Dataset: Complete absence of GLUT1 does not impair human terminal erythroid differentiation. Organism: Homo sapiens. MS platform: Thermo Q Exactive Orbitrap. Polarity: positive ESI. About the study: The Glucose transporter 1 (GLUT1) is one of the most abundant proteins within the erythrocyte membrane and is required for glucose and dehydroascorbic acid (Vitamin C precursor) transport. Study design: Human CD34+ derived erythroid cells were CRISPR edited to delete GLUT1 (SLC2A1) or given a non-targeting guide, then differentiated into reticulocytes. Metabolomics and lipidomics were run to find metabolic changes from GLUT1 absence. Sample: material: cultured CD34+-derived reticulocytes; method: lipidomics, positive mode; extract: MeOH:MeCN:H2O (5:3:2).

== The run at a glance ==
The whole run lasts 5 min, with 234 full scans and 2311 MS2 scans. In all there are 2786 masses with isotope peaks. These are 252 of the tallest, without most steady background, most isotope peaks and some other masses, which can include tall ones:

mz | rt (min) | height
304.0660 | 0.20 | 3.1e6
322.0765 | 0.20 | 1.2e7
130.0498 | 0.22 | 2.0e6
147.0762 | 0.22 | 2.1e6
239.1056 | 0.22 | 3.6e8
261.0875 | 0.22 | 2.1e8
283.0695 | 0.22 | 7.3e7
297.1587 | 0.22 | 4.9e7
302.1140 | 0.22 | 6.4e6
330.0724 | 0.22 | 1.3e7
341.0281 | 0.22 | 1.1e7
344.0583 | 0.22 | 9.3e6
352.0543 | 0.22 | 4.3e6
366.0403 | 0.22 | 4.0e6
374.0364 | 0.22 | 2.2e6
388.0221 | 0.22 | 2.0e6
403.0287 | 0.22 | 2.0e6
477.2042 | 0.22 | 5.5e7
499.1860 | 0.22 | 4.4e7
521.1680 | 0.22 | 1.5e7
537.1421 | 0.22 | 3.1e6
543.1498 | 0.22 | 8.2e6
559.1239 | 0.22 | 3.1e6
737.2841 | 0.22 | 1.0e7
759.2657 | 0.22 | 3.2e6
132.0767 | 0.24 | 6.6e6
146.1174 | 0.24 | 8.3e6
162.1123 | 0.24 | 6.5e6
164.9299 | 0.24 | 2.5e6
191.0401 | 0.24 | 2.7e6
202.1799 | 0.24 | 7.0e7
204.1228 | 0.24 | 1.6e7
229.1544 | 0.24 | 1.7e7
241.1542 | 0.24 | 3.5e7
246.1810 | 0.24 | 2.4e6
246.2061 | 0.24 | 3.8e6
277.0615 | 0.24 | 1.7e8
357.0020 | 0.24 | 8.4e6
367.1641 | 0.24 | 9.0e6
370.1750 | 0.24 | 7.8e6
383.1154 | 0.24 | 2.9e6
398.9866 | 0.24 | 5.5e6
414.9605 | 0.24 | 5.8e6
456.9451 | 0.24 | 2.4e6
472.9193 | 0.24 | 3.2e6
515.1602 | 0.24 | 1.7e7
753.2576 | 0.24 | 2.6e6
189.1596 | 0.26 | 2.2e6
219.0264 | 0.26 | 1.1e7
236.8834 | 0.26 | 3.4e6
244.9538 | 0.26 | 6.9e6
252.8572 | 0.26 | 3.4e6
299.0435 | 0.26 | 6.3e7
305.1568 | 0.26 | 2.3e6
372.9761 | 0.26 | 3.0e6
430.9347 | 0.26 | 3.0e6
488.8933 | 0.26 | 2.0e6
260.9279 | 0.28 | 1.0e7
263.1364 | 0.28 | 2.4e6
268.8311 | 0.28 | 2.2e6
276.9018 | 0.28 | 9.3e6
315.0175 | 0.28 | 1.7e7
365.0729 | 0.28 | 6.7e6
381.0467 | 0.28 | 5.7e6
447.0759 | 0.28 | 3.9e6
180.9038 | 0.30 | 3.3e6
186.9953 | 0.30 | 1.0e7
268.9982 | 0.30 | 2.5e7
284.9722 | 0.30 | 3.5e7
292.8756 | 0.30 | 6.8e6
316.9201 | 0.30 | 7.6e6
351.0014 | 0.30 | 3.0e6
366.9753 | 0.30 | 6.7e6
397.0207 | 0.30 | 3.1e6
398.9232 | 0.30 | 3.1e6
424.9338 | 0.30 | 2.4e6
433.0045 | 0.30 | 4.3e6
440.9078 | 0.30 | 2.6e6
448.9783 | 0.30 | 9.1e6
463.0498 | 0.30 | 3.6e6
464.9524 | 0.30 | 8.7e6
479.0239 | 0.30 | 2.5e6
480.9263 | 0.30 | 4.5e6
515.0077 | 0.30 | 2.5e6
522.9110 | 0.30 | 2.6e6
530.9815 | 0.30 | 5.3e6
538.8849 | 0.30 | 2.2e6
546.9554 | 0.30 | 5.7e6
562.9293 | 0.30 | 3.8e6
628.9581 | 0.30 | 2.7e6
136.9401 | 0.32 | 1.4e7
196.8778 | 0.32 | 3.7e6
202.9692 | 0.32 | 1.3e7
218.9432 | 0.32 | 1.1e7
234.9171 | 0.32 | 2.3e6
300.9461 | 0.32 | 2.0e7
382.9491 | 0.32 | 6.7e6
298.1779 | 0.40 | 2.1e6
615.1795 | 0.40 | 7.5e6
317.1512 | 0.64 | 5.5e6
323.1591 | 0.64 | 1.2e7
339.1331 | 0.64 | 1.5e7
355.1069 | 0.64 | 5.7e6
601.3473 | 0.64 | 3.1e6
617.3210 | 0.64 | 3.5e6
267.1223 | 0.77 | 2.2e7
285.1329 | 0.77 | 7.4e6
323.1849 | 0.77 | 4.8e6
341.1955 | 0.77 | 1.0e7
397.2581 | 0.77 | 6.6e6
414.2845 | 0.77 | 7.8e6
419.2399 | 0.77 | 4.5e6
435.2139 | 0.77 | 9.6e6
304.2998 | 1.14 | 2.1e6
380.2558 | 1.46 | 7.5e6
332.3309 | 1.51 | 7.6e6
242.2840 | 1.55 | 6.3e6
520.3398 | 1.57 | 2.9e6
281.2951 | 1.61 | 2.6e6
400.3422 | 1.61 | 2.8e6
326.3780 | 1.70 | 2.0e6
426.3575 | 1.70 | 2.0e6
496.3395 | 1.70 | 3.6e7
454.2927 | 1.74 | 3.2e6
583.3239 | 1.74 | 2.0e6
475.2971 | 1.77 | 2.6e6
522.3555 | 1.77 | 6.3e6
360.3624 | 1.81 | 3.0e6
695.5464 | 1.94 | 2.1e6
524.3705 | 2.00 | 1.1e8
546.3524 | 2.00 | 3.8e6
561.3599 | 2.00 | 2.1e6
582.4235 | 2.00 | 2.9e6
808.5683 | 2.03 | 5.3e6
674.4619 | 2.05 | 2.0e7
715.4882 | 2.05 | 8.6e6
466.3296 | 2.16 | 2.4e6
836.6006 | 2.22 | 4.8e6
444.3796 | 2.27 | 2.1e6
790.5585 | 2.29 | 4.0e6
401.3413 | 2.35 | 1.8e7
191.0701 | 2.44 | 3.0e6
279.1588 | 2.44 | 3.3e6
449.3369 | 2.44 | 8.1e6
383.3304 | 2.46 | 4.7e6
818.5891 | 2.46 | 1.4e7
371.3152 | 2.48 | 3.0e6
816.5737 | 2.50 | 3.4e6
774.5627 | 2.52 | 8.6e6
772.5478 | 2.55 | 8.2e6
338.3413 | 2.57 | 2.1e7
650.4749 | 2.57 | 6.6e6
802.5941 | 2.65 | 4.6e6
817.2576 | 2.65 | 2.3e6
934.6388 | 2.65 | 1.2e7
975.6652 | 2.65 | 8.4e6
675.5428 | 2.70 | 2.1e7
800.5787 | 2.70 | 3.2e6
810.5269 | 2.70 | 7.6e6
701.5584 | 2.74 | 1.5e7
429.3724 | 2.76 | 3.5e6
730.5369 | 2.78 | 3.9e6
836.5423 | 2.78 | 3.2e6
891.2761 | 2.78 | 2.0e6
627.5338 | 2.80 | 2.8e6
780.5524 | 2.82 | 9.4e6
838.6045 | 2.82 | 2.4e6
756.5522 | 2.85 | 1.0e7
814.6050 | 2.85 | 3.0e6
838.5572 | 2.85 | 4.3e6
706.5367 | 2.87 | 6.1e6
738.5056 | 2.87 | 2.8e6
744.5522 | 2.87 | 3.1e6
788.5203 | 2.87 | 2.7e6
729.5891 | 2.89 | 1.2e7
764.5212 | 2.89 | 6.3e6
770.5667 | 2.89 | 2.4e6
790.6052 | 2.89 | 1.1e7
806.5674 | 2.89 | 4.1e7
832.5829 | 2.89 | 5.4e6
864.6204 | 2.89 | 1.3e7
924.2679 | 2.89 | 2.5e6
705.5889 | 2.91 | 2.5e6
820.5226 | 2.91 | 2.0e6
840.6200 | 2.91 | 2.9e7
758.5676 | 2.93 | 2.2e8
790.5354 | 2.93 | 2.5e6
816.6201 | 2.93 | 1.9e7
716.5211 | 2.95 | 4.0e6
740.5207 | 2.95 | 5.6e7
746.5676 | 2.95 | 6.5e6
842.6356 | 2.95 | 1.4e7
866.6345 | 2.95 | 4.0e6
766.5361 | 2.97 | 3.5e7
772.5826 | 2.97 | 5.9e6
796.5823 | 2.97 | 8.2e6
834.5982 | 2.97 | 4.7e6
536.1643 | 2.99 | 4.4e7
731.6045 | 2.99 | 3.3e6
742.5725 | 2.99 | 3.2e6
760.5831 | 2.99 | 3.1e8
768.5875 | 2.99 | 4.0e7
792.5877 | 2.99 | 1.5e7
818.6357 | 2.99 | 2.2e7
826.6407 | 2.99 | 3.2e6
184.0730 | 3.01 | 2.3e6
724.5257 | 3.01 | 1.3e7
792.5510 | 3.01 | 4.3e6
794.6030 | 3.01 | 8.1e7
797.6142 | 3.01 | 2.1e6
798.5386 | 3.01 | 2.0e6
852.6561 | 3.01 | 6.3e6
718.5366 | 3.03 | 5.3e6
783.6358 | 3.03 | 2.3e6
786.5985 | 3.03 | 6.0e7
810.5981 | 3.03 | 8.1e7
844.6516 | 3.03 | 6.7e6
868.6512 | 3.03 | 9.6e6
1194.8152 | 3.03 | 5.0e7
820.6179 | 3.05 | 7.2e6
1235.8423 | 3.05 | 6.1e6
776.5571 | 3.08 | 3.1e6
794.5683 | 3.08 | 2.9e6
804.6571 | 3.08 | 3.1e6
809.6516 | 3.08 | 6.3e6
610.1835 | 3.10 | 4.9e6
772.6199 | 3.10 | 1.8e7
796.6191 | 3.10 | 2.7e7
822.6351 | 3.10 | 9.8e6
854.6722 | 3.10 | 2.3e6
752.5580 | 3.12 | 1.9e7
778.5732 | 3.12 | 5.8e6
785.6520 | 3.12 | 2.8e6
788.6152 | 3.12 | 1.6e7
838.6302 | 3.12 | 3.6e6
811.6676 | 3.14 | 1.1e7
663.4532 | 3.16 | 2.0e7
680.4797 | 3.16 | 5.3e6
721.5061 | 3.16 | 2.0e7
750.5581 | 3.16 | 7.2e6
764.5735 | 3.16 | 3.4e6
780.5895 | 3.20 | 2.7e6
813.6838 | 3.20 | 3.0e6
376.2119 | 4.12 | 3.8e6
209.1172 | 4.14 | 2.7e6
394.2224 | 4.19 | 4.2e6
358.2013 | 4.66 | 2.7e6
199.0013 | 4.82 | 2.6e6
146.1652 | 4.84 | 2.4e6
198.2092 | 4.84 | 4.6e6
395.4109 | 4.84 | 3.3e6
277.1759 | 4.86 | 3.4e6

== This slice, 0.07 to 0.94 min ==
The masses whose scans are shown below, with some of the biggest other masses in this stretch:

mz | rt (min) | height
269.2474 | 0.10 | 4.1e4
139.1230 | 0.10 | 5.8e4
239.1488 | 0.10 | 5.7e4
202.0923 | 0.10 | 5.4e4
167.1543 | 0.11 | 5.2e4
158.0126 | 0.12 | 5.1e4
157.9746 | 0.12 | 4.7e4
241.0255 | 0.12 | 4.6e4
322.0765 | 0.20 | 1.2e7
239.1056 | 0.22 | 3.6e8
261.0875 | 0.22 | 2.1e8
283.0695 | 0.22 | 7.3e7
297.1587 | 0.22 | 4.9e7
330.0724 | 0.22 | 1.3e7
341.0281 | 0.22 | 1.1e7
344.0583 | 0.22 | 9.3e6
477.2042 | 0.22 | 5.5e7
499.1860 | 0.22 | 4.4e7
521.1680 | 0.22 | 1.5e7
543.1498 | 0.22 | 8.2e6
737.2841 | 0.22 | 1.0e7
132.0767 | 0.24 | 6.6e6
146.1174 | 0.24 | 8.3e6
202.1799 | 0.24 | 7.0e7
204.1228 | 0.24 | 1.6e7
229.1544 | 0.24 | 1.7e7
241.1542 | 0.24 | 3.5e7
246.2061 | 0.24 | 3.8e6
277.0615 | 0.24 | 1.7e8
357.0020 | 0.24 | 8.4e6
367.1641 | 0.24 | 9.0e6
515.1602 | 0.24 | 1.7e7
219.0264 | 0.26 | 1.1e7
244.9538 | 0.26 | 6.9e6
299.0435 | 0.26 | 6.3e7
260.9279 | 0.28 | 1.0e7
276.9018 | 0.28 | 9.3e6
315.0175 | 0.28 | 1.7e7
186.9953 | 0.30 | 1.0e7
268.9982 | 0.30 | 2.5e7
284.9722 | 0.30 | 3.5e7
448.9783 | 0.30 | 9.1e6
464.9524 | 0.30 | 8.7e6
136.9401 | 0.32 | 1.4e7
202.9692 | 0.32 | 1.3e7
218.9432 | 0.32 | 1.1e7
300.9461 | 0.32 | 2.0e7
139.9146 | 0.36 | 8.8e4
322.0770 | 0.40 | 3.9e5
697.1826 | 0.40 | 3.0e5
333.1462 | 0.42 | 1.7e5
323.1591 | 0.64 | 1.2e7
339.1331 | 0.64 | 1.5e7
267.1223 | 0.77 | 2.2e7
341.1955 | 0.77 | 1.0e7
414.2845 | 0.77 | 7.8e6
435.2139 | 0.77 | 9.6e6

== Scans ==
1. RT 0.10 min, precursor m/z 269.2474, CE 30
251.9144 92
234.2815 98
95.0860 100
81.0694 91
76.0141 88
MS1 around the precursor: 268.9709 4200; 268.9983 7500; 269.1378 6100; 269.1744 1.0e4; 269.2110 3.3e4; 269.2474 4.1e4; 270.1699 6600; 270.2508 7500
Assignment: Best ion formula, uncertain: C17H33O2+. Much of the strong signal is not assigned to this ion. The spectrum may be mixed.

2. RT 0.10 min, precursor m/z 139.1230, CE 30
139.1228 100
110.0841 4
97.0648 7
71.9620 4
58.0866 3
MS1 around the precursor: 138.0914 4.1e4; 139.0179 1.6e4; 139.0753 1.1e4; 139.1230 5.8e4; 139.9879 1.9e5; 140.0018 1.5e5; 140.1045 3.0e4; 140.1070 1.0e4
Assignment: Best ion formula, uncertain: C8H15N2+.

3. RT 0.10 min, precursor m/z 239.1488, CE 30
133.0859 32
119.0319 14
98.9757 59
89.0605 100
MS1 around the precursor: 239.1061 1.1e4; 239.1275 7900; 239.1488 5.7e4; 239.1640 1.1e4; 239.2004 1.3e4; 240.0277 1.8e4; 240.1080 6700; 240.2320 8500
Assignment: [M+H]+ of C10H22O6; best candidate, uncertain: pentaethylene glycol, OCCOCCOCCOCCOCCO. Likely class: Organooxygen compounds. The spectrum may be mixed.
Candidates for C10H22O6 [M+H]+, with the chance of each: 0.68 pentaethylene glycol, OCCOCCOCCOCCOCCO; 0.32 not listed

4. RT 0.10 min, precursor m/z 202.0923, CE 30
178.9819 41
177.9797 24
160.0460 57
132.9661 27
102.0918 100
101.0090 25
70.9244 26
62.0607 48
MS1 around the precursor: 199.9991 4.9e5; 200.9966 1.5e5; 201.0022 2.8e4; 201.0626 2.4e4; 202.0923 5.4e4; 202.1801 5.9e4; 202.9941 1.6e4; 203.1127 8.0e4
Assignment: Neutral losses: C3H6 to 160.0460. The spectrum may be mixed.

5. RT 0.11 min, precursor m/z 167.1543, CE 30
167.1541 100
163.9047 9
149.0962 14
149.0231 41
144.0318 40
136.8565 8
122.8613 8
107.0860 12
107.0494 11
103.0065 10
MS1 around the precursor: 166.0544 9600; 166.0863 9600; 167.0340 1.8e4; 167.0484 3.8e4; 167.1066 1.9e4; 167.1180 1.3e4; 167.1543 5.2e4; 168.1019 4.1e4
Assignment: Best ion formula, uncertain: C10H19N2+. The call may need more than this one scan. The spectrum may be mixed.

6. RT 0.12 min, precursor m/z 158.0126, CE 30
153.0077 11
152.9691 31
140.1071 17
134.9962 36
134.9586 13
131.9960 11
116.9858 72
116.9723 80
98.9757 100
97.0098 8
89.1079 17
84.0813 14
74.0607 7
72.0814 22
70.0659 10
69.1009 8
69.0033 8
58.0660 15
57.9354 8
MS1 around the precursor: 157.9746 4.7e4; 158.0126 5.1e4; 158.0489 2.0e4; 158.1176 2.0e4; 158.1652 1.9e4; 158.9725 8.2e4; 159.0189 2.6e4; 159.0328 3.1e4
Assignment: Reads as inorganic or metal-containing ion. The spectrum may be mixed.

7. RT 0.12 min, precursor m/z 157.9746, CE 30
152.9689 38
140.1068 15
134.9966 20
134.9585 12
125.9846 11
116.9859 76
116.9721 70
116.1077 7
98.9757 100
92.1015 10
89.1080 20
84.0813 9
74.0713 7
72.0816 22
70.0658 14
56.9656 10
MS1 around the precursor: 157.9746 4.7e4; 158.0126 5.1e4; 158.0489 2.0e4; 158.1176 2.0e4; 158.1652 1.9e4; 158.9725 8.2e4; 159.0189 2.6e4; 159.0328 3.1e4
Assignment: Reads as inorganic or metal-containing ion. The spectrum may be mixed.

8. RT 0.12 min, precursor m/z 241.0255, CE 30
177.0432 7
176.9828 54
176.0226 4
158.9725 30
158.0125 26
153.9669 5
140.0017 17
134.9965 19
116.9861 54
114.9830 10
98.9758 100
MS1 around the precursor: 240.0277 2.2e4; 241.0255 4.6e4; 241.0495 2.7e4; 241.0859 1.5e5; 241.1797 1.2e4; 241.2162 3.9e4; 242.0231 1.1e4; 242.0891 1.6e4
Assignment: Reads as inorganic or metal-containing ion. The spectrum may be mixed.

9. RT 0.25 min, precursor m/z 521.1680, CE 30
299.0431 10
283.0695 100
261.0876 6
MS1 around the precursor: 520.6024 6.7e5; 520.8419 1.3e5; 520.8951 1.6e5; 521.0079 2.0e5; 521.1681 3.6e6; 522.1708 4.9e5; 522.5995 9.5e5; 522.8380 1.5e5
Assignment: No confident match or formula.

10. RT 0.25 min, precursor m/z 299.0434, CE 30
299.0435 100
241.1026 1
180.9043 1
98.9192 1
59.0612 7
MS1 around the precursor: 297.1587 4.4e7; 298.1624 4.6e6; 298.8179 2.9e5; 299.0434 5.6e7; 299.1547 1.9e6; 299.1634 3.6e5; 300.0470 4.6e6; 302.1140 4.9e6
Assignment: Best ion formula, uncertain: C8H17KN2NaO4S+. This ion alone may not settle the call.

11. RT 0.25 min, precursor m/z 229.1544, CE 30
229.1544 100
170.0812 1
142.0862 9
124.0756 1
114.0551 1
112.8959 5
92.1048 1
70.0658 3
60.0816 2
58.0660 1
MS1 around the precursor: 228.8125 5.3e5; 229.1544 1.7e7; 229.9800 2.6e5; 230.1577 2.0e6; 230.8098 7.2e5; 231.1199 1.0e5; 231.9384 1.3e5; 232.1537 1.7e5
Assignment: Neutral losses: C3H9N to 170.0812. [M]+ of C11H21N2O3; best candidate, uncertain: Tmap, CC(C(=O)N1CCCC1C(=O)[O-])[N+](C)(C)C. Likely class: Carboxylic acids and derivatives.
Candidates for C11H20N2O3 [M]+, with the chance of each: 0.69 Tmap, CC(C(=O)N1CCCC1C(=O)[O-])[N+](C)(C)C; 0.31 not listed

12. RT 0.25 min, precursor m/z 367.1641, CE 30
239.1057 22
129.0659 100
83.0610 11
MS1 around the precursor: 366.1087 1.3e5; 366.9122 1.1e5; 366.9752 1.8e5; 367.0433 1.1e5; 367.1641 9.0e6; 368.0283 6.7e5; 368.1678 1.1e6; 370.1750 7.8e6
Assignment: No confident match or formula.

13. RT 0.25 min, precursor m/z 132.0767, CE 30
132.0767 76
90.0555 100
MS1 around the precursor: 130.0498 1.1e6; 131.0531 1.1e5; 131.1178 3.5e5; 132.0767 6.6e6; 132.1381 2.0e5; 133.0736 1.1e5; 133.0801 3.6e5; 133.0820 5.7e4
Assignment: Likely Creatine, CN(CC(=O)O)C(=N)N (C4H9N3O2, [M+H]+). Likely class: Carboxylic acids and derivatives.
Candidates for C4H9N3O2 [M+H]+, with the chance of each: 0.85 Creatine, CN(CC(=O)O)C(=N)N; 0.15 not listed

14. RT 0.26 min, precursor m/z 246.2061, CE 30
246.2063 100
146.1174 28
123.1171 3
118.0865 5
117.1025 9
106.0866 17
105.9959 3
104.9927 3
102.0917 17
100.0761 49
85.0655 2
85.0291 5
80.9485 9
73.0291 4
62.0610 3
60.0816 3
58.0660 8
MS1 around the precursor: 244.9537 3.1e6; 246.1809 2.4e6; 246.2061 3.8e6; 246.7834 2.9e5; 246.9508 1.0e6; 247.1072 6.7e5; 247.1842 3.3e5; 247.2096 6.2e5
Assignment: Best ion formula, uncertain: C13H28NO3+. This ion alone may not settle the call.

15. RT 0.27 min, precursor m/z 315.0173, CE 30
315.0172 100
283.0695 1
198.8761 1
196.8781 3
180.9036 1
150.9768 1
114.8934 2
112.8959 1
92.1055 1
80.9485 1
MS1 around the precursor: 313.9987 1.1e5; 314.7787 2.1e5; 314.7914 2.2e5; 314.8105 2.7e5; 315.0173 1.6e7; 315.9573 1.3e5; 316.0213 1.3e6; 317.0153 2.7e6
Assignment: Reads as inorganic or metal-containing ion.

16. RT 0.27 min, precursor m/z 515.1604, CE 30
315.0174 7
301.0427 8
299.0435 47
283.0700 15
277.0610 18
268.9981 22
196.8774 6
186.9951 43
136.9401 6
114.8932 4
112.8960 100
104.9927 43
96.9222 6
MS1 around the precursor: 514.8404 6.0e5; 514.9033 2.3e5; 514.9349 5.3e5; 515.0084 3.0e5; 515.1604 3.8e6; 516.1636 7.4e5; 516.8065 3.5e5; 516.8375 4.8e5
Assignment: Ion formula C16H36KN4O8S2+; adduct and structure open. This ion alone may not settle the call.

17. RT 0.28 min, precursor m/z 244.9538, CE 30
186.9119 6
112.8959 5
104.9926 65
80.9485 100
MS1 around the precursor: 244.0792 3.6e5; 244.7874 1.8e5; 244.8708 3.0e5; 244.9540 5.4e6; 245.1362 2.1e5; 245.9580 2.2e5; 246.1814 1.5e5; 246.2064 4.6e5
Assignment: Probably not a sample metabolite as such: salt cluster ion, C4H6O4ClNa4+.

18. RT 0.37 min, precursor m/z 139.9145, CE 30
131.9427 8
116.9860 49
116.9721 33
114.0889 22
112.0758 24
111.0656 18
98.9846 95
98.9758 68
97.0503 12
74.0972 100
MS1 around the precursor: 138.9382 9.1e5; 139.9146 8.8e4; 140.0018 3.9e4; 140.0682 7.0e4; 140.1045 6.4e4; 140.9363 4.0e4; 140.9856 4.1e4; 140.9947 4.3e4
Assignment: No annotation. The spectrum may be mixed.

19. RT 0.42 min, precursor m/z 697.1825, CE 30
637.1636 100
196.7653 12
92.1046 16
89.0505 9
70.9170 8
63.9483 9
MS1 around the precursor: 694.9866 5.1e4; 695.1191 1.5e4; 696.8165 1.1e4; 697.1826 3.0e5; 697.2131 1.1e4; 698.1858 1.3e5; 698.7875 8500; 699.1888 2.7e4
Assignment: Neutral losses: C2H4O2 to 637.1636. Tentative formulas, best first: C27H37O21+ 0.09.

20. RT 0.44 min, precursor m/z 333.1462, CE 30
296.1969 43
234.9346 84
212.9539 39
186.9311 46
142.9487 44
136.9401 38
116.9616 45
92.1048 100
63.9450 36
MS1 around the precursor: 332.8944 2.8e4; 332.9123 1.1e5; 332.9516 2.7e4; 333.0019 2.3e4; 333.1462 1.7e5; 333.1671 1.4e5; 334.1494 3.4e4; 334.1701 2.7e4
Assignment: Ion formula C17H26KO4+; adduct and structure open. This ion alone may not settle the call. Much of the strong signal is not assigned to this ion. The spectrum may be mixed.

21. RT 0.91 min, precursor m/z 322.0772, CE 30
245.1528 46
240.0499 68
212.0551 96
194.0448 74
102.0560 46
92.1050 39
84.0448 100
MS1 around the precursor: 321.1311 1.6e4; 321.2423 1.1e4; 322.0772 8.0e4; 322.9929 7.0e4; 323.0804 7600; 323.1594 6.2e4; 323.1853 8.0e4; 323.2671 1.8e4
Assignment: Likely formula C11H15NO10 ([M+H]+, ion C11H16NO10+). Likely class: Carboxylic acids and derivatives.
Candidates for C11H15NO10 [M+H]+, with the chance of each: 0.12 O=C(O)CCC(NC(=O)CC(O)(CC(=O)O)C(=O)O)C(=O)O; 0.08 O=C(O)CCC(NC(=O)C(O)(CC(=O)O)CC(=O)O)C(=O)O; 0.06 NC(CCC(=O)O)C(=O)OC(CC(=O)O)(CC(=O)O)C(=O)O; 0.74 not listed

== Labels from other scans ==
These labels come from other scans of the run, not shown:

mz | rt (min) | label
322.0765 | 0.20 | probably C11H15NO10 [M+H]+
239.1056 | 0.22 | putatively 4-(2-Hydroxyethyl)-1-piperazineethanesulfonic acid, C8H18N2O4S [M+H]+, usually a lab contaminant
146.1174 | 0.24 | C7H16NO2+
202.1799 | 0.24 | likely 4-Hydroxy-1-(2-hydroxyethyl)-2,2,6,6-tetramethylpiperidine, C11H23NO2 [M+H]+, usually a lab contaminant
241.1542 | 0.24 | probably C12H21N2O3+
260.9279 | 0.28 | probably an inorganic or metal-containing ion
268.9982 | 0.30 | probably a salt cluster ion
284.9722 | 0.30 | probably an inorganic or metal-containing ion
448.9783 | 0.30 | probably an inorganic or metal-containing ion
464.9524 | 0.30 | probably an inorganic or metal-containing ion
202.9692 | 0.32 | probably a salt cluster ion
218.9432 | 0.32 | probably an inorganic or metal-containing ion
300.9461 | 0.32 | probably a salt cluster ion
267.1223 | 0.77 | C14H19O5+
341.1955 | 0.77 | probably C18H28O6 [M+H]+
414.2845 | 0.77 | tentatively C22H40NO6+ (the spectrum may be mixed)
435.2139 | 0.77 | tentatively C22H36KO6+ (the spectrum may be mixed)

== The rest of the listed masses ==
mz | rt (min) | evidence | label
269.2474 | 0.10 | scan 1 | tentatively C17H33O2+ (the spectrum may be mixed)
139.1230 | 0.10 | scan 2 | tentatively C8H15N2+
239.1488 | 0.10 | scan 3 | tentatively pentaethylene glycol, C10H22O6 [M+H]+ (the spectrum may be mixed), usually a lab contaminant
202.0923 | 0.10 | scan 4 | unassigned
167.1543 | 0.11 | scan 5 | tentatively C10H19N2+ (the spectrum may be mixed)
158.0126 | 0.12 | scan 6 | probably an inorganic or metal-containing ion
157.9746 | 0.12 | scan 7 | probably an inorganic or metal-containing ion
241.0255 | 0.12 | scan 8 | probably an inorganic or metal-containing ion
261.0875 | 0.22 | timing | probably [M+Na]+ of the molecule that gives 239.1056 (C8H18N2O4S), usually a lab contaminant
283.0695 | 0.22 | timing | probably [M+2Na-H]+ of the molecule that gives 239.1056 (C8H18N2O4S), usually a lab contaminant
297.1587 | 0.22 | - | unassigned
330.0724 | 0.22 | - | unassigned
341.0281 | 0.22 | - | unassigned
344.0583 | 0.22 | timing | probably [M+Na]+ of the molecule that gives 322.0765 (C11H15NO10)
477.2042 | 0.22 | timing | probably [2M+H]+ of the molecule that gives 239.1056 (C8H18N2O4S), usually a lab contaminant
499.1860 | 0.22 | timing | probably [2M+Na]+ of the molecule that gives 239.1056 (C8H18N2O4S), usually a lab contaminant
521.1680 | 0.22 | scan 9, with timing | probably [M+2Na-H]+ of the molecule that gives 515.1602 (C16H36N4O8S2)
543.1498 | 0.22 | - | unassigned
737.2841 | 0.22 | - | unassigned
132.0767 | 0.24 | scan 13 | likely Creatine, C4H9N3O2 [M+H]+
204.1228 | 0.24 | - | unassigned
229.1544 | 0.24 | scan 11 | tentatively Tmap, C11H21N2O3 [M]+
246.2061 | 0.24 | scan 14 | tentatively C13H28NO3+
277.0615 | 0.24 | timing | probably [M+K]+ of the molecule that gives 239.1056 (C8H18N2O4S), usually a lab contaminant
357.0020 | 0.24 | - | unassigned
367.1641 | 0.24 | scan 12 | unassigned
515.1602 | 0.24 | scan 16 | probably C16H36KN4O8S2+, which with 521.1680 fits [M+K]+ of C16H36N4O8S2
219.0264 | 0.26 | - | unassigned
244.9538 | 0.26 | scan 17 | probably a salt cluster ion
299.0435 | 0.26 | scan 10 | tentatively C8H17KN2NaO4S+
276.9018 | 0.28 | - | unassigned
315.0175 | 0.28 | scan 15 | probably an inorganic or metal-containing ion
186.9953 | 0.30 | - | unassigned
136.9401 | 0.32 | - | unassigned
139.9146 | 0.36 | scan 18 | unassigned
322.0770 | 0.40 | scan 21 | probably C11H15NO10 [M+H]+
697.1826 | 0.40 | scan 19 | unassigned
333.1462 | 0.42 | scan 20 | probably C17H26KO4+ (the spectrum may be mixed)
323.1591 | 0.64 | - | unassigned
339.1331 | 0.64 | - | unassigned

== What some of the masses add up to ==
- At 0.20 min, 2 masses probably come from one molecule, C11H15NO10: 322.0765 [M+H]+ and 344.0583 [M+Na]+.
- At 0.22 min, 6 masses probably come from one molecule, putatively 4-(2-Hydroxyethyl)-1-piperazineethanesulfonic acid (C8H18N2O4S), usually a lab contaminant: 239.1056 [M+H]+, 261.0875 [M+Na]+, 277.0615 [M+K]+, 283.0695 [M+2Na-H]+, 477.2042 [2M+H]+ and 499.1860 [2M+Na]+.
- At 0.24 min, 2 masses probably come from one molecule, C16H36N4O8S2: 515.1602 [M+K]+ and 521.1680 [M+2Na-H]+.